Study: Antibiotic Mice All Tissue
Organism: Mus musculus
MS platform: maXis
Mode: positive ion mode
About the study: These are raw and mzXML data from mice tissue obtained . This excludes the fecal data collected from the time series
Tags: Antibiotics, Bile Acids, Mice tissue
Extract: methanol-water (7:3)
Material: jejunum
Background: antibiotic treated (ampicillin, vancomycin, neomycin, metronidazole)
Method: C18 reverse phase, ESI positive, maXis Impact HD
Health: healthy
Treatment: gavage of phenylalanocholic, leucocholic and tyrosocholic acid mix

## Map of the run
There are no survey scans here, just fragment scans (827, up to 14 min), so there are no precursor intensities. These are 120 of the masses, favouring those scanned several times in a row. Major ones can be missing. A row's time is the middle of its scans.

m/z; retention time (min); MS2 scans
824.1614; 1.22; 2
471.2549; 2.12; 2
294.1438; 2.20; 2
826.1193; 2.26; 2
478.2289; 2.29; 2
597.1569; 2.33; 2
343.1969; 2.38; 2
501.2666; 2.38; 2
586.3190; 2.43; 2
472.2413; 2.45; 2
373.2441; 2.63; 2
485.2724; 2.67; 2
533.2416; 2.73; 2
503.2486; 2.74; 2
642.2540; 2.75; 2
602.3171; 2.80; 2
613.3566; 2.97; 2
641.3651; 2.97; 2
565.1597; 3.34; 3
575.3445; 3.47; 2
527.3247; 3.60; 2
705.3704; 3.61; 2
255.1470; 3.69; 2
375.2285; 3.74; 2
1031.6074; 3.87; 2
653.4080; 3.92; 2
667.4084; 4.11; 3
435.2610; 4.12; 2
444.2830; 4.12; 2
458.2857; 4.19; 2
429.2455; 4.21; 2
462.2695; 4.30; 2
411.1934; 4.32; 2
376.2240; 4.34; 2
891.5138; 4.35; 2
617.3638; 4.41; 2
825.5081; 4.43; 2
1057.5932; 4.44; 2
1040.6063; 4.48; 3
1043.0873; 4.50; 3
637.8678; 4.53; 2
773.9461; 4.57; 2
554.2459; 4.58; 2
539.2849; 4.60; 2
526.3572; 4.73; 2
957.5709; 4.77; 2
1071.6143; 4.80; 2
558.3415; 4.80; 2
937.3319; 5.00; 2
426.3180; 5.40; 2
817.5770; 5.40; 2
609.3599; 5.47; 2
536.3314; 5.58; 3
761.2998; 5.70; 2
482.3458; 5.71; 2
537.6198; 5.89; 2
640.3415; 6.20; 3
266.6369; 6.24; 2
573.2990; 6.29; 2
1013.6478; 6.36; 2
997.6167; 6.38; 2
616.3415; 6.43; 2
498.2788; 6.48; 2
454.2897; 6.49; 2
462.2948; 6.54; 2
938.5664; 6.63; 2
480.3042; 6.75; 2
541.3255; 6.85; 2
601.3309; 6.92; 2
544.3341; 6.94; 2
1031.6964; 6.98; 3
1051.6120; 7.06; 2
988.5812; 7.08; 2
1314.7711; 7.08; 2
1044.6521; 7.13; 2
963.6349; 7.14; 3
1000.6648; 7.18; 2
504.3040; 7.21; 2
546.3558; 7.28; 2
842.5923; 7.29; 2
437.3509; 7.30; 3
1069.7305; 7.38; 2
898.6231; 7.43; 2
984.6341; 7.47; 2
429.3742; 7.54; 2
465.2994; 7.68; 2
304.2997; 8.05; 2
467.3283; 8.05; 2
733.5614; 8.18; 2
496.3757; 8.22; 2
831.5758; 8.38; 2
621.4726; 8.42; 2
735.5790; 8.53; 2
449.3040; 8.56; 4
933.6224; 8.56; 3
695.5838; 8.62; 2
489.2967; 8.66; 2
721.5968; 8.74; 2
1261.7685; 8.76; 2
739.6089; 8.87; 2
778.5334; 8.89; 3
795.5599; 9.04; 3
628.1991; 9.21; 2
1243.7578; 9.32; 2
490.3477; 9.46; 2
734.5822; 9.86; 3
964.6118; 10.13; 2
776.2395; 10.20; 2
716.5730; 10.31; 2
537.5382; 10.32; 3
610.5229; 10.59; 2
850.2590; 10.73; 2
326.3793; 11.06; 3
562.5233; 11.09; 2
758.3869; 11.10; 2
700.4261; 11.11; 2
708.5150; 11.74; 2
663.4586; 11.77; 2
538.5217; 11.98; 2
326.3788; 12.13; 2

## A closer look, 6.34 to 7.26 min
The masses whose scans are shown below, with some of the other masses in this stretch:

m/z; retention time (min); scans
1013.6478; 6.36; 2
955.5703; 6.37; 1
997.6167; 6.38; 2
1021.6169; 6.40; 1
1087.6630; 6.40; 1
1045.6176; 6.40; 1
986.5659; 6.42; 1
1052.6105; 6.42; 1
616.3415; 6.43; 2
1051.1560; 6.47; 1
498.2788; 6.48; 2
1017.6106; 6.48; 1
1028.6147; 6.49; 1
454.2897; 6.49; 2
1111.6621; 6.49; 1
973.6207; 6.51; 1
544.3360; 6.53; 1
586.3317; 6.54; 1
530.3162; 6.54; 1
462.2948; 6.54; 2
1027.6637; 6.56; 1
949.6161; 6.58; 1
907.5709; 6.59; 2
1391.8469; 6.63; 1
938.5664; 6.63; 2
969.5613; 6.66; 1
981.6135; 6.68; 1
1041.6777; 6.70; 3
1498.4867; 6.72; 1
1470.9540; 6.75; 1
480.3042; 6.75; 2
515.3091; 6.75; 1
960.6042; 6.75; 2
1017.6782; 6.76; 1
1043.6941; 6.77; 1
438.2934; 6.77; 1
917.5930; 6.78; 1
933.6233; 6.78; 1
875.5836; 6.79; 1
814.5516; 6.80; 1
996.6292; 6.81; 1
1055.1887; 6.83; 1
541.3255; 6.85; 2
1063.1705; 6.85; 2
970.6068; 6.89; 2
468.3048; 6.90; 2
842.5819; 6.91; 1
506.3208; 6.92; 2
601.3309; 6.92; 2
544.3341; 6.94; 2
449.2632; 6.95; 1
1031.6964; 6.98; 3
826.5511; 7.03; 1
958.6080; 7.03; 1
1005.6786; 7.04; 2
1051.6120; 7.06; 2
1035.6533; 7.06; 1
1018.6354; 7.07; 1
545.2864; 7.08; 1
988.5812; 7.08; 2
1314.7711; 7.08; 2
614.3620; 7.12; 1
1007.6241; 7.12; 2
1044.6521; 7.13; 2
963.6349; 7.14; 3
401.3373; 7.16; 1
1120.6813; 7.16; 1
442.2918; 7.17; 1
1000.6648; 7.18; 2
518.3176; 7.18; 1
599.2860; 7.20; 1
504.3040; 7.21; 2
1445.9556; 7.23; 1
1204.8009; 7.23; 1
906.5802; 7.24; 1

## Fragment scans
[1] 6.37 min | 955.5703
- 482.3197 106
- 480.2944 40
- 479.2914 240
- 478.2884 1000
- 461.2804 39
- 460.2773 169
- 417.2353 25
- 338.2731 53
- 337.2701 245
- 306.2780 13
A weak lead: LPE 18:2, C23H44NO7P, [2M+H]+. This ion alone may not settle the call. (p = 0.64)

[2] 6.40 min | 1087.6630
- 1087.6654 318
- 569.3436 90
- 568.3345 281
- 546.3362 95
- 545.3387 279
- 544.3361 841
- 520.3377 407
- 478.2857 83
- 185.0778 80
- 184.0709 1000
Best ion formula, uncertain: C56H101N2O14P2+. This scan alone may not settle the call. Much of the strong signal is not assigned to this ion.

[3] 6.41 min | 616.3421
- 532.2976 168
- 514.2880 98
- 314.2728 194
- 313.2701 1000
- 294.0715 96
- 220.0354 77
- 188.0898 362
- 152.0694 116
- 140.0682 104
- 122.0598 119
Ion C27H55NO12P+, likely [M+H]+ of C27H54NO12P; structure open. (p = 0.76). Class: Glycerophospholipids. This scan alone may not settle the call.
Possible structures for C27H54NO12P [M+H]+ (probability): CCCCCCCCCCCCCCCC(=O)OCC(O)COP(=O)(O)OCCNCC1(O)OCC(O)C(O)C1O 18%; CCCCCCCCCCCCCCCC(=O)OC(CO)COP(=O)(O)OCCNCC1(O)OCC(O)C(O)C1O 8%; not listed 74%
Peak assignments: 122.0598 = C7H8NO+; 152.0694 = C8H10NO2+; 188.0898 = C8H14NO4+; 220.0354 = C7H11NO5P+; 294.0715 = C10H17NO7P+; 313.2701 = C19H37O3+; 532.2976 = C26H47NO8P+

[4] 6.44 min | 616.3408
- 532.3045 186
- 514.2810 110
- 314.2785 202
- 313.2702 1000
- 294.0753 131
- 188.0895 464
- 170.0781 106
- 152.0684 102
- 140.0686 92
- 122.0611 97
Ion C27H55NO12P+, likely [M+H]+ of C27H54NO12P; structure open. (p = 0.77). Class: Glycerophospholipids. This scan alone may not settle the call.
Possible structures for C27H54NO12P [M+H]+ (probability): CCCCCCCCCCCCCCCC(=O)OCC(O)COP(=O)(O)OCCNCC1(O)OCC(O)C(O)C1O 18%; CCCCCCCCCCCCCCCC(=O)OC(CO)COP(=O)(O)OCCNCC1(O)OCC(O)C(O)C1O 8%; not listed 74%
Peak assignments: 122.0611 = C7H8NO+; 188.0895 = C8H14NO4+; 313.2702 = C19H37O3+; 532.3045 = C26H47NO8P+

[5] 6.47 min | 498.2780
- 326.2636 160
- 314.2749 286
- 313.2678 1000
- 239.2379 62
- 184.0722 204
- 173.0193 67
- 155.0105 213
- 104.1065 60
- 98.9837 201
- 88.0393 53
Likely the lipid LPS 16:0 (C22H44NO9P, [M+H]+). (p = 0.78).
Peak assignments: 88.0393 = C3H6NO2+; 98.9837 = H4O4P+; 104.1065 = C5H14NO+; 155.0105 = C3H8O5P+; 173.0193 = C3H10O6P+; 184.0722 = C5H15NO4P+; 239.2379 = C16H31O+

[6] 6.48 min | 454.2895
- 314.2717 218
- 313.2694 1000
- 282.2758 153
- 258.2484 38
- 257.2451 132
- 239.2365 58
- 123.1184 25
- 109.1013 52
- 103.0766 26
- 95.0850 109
Likely the lipid LPE 16:0 (C21H44NO7P, [M+H]+).

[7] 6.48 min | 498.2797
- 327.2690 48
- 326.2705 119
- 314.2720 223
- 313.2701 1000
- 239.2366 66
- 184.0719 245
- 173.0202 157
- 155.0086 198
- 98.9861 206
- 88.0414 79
Likely the lipid LPS 16:0 (C22H44NO9P, [M+H]+). (p = 0.73).
Peak assignments: 155.0086 = C3H8O5P+; 173.0202 = C3H10O6P+; 184.0719 = C5H15NO4P+; 239.2366 = C16H31O+; 313.2701 = C19H37O3+ (C3H8NO6P lost); 326.2705 = C19H36NO3+ (C3H9O6P lost)

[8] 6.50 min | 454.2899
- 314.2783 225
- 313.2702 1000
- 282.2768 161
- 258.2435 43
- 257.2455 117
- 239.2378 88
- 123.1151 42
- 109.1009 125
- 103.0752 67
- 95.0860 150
Likely the lipid LPE 16:0 (C21H44NO7P, [M+H]+). (p = 0.80).
Peak assignments: 95.0860 = C7H11+; 103.0752 = C5H11O2+; 109.1009 = C8H13+; 123.1151 = C9H15+; 239.2378 = C16H31O+; 257.2455 = C16H33O2+ (C5H12NO5P lost); 258.2435 = C15H32NO2+ (C6H13O5P lost); 282.2768 = C18H36NO+ (C3H9O6P lost); 313.2702 = C19H37O3+ (C2H8NO4P lost)

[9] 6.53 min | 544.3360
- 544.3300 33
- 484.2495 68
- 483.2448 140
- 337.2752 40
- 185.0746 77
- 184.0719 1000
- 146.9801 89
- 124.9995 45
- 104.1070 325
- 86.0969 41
Likely the lipid LPC 20:4 (C28H50NO7P, [M+H]+). (p = 0.73).
Peak assignments: 86.0969 = C5H12N+; 104.1070 = C5H14NO+; 124.9995 = C2H6O4P+; 184.0719 = C5H15NO4P+; 337.2752 = C21H37O3+

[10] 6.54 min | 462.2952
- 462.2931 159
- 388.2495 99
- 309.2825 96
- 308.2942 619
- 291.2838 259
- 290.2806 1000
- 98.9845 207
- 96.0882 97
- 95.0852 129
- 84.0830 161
Best ion formula, uncertain: C23H45NO6P+. This scan alone may not settle the call.

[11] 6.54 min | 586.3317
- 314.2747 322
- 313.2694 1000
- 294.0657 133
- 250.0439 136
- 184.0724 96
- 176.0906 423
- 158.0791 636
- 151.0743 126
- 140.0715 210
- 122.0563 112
Best ion formula, uncertain: C26H53NO11P+. This scan alone may not settle the call. Much of the strong signal is not assigned to this ion.

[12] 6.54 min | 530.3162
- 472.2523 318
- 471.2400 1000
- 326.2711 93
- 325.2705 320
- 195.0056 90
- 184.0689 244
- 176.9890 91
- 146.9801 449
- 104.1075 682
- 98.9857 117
Best ion formula, uncertain: C25H50NNaO7P+. This ion alone may not settle the call. (p = 0.63).
Peak assignments: 104.1075 = C5H14NO+

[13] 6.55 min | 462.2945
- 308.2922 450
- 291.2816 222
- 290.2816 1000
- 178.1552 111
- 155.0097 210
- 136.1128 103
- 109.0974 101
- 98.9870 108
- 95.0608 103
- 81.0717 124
A weak lead: LPE O-18:3, C23H44NO6P, [M+H]+. This scan alone may not settle the call. (p = 0.67).
Peak assignments: 81.0717 = C6H9+; 136.1128 = C9H14N+; 155.0097 = C3H8O5P+; 290.2816 = C20H36N+ (C3H9O6P lost); 308.2922 = C20H38NO+ (C3H7O5P lost)

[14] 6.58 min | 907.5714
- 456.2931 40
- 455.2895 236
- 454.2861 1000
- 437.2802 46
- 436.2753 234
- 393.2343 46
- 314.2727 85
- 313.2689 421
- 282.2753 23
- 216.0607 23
Likely the lipid PE O-16:0 (C21H44NO7P, [2M+H]+). This ion alone may not settle the call. (p = 0.76)

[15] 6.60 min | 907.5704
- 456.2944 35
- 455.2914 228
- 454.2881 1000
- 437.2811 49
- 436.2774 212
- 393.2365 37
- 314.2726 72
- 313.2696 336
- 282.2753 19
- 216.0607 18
A weak lead: PE O-16:0, C21H44NO7P, [2M+H]+. This ion alone may not settle the call. (p = 0.55)

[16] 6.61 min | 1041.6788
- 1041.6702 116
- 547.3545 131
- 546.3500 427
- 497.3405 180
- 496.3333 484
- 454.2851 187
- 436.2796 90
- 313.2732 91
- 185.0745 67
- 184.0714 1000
Best ion formula, uncertain: C52H101N2O14P2+. What was isolated is the M+2 isotope of that ion. (p = 0.65)

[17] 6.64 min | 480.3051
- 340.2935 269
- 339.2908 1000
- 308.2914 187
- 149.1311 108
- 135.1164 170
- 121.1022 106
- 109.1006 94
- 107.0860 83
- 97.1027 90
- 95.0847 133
Ion C23H47NO7P+, likely [M+H]+ of C23H46NO7P; structure open. (p = 0.93). Class: Glycerophospholipids.
Peak assignments: 95.0847 = C7H11+; 97.1027 = C7H13+; 107.0860 = C8H11+; 109.1006 = C8H13+; 121.1022 = C9H13+; 135.1164 = C10H15+; 149.1311 = C11H17+; 308.2914 = C20H38NO+ (C3H9O6P lost); 339.2908 = C21H39O3+ (C2H8NO4P lost)

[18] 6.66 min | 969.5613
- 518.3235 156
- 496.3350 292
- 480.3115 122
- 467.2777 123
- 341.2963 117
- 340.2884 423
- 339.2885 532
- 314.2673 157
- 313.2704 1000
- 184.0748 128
A weak lead: LPG 16:0, C22H45O9P, [2M+H]+. This ion alone may not settle the call. (p = 0.52).
Peak assignments: 313.2704 = C19H37O3+; 339.2885 = C21H39O3+

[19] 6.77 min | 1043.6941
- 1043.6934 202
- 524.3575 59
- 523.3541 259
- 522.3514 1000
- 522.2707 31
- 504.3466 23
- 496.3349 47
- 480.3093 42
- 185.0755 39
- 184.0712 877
The ion is C52H105N2O14P2+. Much of the strong signal is not assigned to this ion.

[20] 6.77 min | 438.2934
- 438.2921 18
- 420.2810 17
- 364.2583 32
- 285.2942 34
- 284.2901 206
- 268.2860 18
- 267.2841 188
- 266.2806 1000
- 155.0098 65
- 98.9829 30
The ion is C21H45NO6P+.

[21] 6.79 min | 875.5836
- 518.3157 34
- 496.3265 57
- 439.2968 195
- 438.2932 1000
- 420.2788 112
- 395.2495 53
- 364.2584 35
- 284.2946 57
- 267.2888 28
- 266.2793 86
Best ion formula, uncertain: C42H89N2O12P2+. This ion alone may not settle the call. (p = 0.60).
Peak assignments: 284.2946 = C18H38NO+

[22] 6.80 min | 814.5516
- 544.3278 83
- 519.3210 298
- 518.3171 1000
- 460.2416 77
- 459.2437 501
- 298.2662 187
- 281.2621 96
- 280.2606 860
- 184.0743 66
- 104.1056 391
Best ion formula, uncertain: C44H81NO10P+. This scan alone may not settle the call. (p = 0.74).
Peak assignments: 104.1056 = C5H14NO+; 280.2606 = C18H34NO+; 460.2416 = C22H39NO7P+; 544.3278 = C24H51NO10P+

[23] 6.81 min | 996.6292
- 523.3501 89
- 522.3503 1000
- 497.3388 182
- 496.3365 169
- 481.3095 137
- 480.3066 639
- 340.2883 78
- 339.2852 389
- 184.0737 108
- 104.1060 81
Best ion formula, uncertain: C48H97NNaO14P2+. This ion alone may not settle the call. (p = 0.82).
Peak assignments: 104.1060 = C5H14NO+; 339.2852 = C19H40NaO3+

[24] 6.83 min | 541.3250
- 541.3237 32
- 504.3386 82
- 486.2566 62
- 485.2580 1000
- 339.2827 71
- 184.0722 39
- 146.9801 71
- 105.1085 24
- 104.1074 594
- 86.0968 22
Best ion formula, uncertain: C24H50N2O9P+. This ion alone may not settle the call. (p = 0.60).
Peak assignments: 104.1074 = C5H14NO+; 485.2580 = C20H42N2O9P+ (C4H8 lost); 541.3237 = C24H50N2O9P+ (precursor)

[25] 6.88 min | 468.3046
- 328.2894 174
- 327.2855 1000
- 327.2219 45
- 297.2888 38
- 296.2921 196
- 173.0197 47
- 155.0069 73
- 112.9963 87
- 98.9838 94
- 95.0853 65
The ion is C22H47NO7P+. (p = 0.92). Class: Glycerophospholipids. This scan alone may not settle the call.
Peak assignments: 95.0853 = C7H11+; 98.9838 = H4O4P+; 173.0197 = C3H10O6P+; 296.2921 = C19H38NO+ (C3H9O6P lost); 327.2855 = C20H39O3+ (C2H8NO4P lost)

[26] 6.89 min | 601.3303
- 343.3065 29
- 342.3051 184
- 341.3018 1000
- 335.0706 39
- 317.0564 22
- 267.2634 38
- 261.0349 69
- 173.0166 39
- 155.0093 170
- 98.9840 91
Likely the lipid LPI 18:0 (C27H53O12P, [M+H]+). (p = 0.79).
Peak assignments: 98.9840 = H4O4P+; 155.0093 = C3H8O5P+; 341.3018 = C21H41O3+

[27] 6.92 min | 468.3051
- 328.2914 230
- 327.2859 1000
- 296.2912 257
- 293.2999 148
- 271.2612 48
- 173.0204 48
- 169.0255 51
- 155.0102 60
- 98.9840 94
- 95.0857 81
The ion is C22H47NO7P+. (p = 1.00). Class: Glycerophospholipids.
Peak assignments: 95.0857 = C7H11+; 98.9840 = H4O4P+; 155.0102 = C3H8O5P+; 169.0255 = C4H10O5P+; 173.0204 = C3H10O6P+; 271.2612 = C17H35O2+ (C5H12NO5P lost); 296.2912 = C19H38NO+ (C3H9O6P lost); 327.2859 = C20H39O3+ (C2H8NO4P lost)

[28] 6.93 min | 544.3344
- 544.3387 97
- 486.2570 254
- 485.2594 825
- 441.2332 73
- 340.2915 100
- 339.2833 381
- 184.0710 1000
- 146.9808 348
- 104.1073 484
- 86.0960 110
Best ion formula, uncertain: C28H51NO7P+. This scan alone may not settle the call. (p = 0.72).
Peak assignments: 86.0960 = C5H12N+; 104.1073 = C5H14NO+; 486.2570 = C24H41NO7P+ (C4H10 lost); 544.3387 = C28H51NO7P+ (precursor)

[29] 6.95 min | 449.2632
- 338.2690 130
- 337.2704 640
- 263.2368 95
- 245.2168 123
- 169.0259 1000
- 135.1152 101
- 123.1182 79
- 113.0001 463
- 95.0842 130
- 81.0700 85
Ion C22H42O7P+, likely [M+H]+ of C22H41O7P; structure open. (p = 0.81). Class: Glycerophospholipids.
Possible structures for C22H41O7P [M+H]+ (probability): CCCCCC=CCC=CCCCCCCCC(=O)OCC(O)COP(=O)(O)OC 46%; CCCCCC=CCC=CCCCCCCCC(=O)OC(CO)COP(=O)(O)OC (in silico) 6%; not listed 48%
Peak assignments: 81.0700 = C6H9+; 95.0842 = C7H11+; 113.0001 = CH6O4P+; 123.1182 = C9H15+; 135.1152 = C10H15+; 169.0259 = C4H10O5P+; 263.2368 = C18H31O+ (C4H11O6P lost); 337.2704 = C21H37O3+ (CH5O4P lost)

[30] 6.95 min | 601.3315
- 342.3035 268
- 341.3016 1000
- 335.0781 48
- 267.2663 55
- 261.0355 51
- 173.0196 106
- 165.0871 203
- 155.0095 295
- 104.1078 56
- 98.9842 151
Likely the lipid LPI 18:0 (C27H53O12P, [M+H]+). (p = 0.74).
Peak assignments: 98.9842 = H4O4P+; 155.0095 = C3H8O5P+; 173.0196 = C3H10O6P+; 267.2663 = C18H35O+; 341.3016 = C21H41O3+

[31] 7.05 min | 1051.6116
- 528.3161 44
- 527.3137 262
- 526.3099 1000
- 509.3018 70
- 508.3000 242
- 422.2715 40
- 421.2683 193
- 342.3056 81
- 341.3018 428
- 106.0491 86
The ion is C48H97N2O18P2+. Much of the strong signal is not assigned to this ion.

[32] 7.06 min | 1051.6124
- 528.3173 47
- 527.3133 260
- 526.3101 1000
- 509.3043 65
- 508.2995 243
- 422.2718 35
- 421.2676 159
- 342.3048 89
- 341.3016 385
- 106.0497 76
The ion is C48H97N2O18P2+. Much of the strong signal is not assigned to this ion.

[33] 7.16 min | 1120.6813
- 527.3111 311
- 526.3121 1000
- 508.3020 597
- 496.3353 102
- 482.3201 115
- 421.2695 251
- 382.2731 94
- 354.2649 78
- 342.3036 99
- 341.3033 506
Best ion formula, uncertain: C52H104N3O18P2+. (p = 0.86). Class: Glycerophospholipids. This ion alone may not settle the call.
Peak assignments: 341.3033 = C21H41O3+

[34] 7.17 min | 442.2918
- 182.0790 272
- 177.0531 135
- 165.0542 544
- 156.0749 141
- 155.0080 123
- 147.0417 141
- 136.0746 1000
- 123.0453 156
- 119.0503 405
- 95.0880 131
Likely the lipid FA 18:3 amide of tyrosine (C27H39NO4, [M+H]+). (p = 0.76).
Peak assignments: 119.0503 = C8H7O+; 123.0453 = C7H7O2+; 136.0746 = C8H10NO+; 165.0542 = C9H9O3+; 177.0531 = C10H9O3+; 182.0790 = C9H12NO3+

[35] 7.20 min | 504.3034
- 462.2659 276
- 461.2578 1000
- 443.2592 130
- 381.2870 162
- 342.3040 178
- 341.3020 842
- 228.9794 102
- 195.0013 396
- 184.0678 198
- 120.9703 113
A weak lead: LPE 18:0, C23H48NO7P, [M+Na]+.

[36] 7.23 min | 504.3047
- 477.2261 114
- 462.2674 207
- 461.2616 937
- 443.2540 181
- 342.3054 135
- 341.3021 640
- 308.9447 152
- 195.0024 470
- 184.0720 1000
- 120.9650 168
The ion is C23H48NNaO7P+. (p = 0.99).
Peak assignments: 195.0024 = C3H9NaO6P+; 341.3021 = C21H41O3+ (C2H7NNaO4P lost); 443.2540 = C21H41NaO6P+ (C2H7NO lost); 461.2616 = C21H43NaO7P+ (C2H5N lost)

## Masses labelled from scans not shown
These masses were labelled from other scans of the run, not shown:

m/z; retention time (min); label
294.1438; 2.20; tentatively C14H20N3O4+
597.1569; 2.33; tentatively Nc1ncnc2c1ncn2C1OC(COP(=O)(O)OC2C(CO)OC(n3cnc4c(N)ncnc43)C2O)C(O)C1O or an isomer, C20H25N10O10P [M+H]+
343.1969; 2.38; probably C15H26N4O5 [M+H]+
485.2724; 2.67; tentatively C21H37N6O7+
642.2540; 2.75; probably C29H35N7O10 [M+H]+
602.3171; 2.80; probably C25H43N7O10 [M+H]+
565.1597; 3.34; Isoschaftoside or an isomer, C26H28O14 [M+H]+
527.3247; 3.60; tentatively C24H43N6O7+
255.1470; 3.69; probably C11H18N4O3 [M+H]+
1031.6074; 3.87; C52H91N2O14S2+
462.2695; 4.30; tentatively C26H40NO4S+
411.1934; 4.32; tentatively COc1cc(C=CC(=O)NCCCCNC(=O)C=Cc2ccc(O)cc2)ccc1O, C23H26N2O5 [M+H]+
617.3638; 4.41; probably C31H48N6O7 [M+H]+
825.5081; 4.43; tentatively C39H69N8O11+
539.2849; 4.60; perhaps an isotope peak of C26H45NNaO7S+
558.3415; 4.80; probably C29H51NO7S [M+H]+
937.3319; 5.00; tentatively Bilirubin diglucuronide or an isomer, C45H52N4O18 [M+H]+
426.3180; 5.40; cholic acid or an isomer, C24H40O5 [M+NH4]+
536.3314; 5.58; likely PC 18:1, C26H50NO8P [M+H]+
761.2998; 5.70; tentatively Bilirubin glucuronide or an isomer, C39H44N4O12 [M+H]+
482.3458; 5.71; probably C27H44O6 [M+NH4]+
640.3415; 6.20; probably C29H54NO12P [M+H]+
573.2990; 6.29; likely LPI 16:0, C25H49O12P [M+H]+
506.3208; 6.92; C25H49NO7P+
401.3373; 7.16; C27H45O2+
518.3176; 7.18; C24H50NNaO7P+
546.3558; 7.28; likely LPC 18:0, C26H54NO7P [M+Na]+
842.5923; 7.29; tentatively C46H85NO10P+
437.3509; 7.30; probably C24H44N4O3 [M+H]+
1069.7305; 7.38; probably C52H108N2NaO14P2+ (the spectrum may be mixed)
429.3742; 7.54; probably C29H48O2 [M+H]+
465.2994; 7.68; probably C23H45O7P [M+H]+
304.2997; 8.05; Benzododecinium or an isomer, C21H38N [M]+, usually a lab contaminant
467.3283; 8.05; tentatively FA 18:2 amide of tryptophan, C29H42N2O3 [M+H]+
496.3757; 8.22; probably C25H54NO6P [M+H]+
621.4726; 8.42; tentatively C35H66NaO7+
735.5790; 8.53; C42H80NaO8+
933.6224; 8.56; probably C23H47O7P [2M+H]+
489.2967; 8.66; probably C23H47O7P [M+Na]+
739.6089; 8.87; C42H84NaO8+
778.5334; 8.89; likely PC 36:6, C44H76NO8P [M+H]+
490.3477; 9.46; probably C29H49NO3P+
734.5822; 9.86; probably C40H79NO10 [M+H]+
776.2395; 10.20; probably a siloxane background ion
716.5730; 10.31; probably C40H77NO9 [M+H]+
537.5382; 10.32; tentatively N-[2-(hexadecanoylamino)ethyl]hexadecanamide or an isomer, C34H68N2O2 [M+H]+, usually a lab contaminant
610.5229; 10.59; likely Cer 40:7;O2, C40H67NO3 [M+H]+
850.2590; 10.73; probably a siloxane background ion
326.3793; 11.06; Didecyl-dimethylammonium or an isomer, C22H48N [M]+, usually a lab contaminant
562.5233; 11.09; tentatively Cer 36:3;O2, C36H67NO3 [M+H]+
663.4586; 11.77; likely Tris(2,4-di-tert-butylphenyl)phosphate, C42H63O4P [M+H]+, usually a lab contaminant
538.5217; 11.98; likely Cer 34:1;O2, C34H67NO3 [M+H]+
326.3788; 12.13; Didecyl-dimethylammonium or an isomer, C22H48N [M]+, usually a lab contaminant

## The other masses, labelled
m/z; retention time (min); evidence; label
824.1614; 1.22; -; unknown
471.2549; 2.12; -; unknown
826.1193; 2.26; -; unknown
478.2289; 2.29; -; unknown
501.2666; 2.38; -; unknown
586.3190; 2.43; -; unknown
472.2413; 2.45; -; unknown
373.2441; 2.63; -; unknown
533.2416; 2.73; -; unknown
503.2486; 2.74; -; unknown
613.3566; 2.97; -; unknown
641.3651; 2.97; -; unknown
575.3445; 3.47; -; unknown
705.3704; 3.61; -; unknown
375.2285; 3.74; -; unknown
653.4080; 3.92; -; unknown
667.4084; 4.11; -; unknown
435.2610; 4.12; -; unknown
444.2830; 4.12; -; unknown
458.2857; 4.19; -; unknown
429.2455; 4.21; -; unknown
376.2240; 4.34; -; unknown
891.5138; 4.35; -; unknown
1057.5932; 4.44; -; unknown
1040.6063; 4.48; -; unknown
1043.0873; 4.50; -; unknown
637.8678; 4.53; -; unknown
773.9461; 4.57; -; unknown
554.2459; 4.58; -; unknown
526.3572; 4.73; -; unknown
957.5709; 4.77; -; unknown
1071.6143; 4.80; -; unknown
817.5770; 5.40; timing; probably [2M+H]+ of the molecule that gives 426.3180 (cholic acid or an isomer)
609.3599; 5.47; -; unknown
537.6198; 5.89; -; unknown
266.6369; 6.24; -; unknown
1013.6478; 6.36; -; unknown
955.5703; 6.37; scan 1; tentatively LPE 18:2, C23H44NO7P [2M+H]+
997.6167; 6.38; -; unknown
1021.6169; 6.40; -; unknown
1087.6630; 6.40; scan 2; tentatively C56H101N2O14P2+ (the spectrum may be mixed)
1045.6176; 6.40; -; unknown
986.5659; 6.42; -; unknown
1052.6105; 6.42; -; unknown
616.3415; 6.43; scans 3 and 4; probably C27H54NO12P [M+H]+
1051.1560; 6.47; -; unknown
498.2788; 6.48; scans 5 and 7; likely LPS 16:0, C22H44NO9P [M+H]+
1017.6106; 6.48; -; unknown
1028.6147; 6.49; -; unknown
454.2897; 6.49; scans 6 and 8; likely LPE 16:0, C21H44NO7P [M+H]+
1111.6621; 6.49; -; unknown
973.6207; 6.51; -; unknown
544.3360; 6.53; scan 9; likely LPC 20:4, C28H50NO7P [M+H]+
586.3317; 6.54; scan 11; tentatively C26H53NO11P+ (the spectrum may be mixed)
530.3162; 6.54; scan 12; tentatively C25H50NNaO7P+
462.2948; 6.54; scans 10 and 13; tentatively LPE O-18:3, C23H44NO6P [M+H]+
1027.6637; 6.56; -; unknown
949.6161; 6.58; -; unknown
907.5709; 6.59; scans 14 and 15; likely PE O-16:0, C21H44NO7P [2M+H]+
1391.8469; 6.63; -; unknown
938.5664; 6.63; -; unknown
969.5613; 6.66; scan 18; tentatively LPG 16:0, C22H45O9P [2M+H]+
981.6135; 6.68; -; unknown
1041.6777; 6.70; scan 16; perhaps an isotope peak of C52H101N2O14P2+
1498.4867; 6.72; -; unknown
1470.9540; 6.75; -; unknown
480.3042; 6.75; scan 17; probably C23H46NO7P [M+H]+
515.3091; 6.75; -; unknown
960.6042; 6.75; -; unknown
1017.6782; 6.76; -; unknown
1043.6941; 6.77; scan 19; probably C52H105N2O14P2+ (the spectrum may be mixed)
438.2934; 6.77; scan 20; probably C21H45NO6P+
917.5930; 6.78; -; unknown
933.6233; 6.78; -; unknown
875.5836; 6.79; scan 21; tentatively C42H89N2O12P2+
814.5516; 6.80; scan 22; tentatively C44H81NO10P+
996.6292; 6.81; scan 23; tentatively C48H97NNaO14P2+
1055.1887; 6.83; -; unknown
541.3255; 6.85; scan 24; tentatively C24H50N2O9P+
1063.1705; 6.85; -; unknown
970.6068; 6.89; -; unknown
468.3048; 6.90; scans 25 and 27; probably C22H47NO7P+
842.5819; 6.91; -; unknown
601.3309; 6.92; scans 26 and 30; likely LPI 18:0, C27H53O12P [M+H]+
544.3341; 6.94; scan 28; tentatively C28H51NO7P+
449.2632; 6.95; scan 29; probably C22H41O7P [M+H]+
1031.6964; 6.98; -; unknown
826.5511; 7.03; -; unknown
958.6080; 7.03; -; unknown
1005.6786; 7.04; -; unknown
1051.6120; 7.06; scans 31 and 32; probably C48H97N2O18P2+ (the spectrum may be mixed)
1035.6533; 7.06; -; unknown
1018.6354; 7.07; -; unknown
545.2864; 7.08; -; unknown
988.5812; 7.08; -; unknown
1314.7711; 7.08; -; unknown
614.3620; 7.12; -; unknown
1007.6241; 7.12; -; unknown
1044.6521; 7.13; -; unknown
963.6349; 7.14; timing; probably [2M+H]+ of the molecule that gives 504.3040 (tentatively LPE 18:0)
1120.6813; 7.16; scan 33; tentatively C52H104N3O18P2+
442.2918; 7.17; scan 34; likely FA 18:3 amide of tyrosine, C27H39NO4 [M+H]+
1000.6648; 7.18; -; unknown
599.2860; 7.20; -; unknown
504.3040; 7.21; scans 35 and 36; tentatively LPE 18:0, C23H48NO7P [M+Na]+
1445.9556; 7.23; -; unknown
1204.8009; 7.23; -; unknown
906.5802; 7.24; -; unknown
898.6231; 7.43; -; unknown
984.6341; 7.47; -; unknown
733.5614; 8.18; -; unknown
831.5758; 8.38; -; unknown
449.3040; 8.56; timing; probably [M+H-H2O]+ of the molecule that gives 933.6224 (C23H47O7P)
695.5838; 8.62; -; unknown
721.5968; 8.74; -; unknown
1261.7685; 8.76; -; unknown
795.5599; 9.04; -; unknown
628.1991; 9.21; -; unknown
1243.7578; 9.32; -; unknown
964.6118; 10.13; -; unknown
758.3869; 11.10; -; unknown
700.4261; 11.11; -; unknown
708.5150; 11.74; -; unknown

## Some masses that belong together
- At 5.40 min, 2 masses probably come from one molecule, cholic acid or an isomer (C24H40O5): 426.3180 [M+NH4]+ and 817.5770 [2M+H]+.
- At 7.21 min, 2 masses probably come from one molecule, tentatively LPE 18:0 (C23H48NO7P): 504.3040 [M+Na]+ and 963.6349 [2M+H]+.
- At 8.56 min, 2 masses probably come from one molecule, C23H47O7P: 933.6224 [2M+H]+ and 449.3040 [M+H-H2O]+.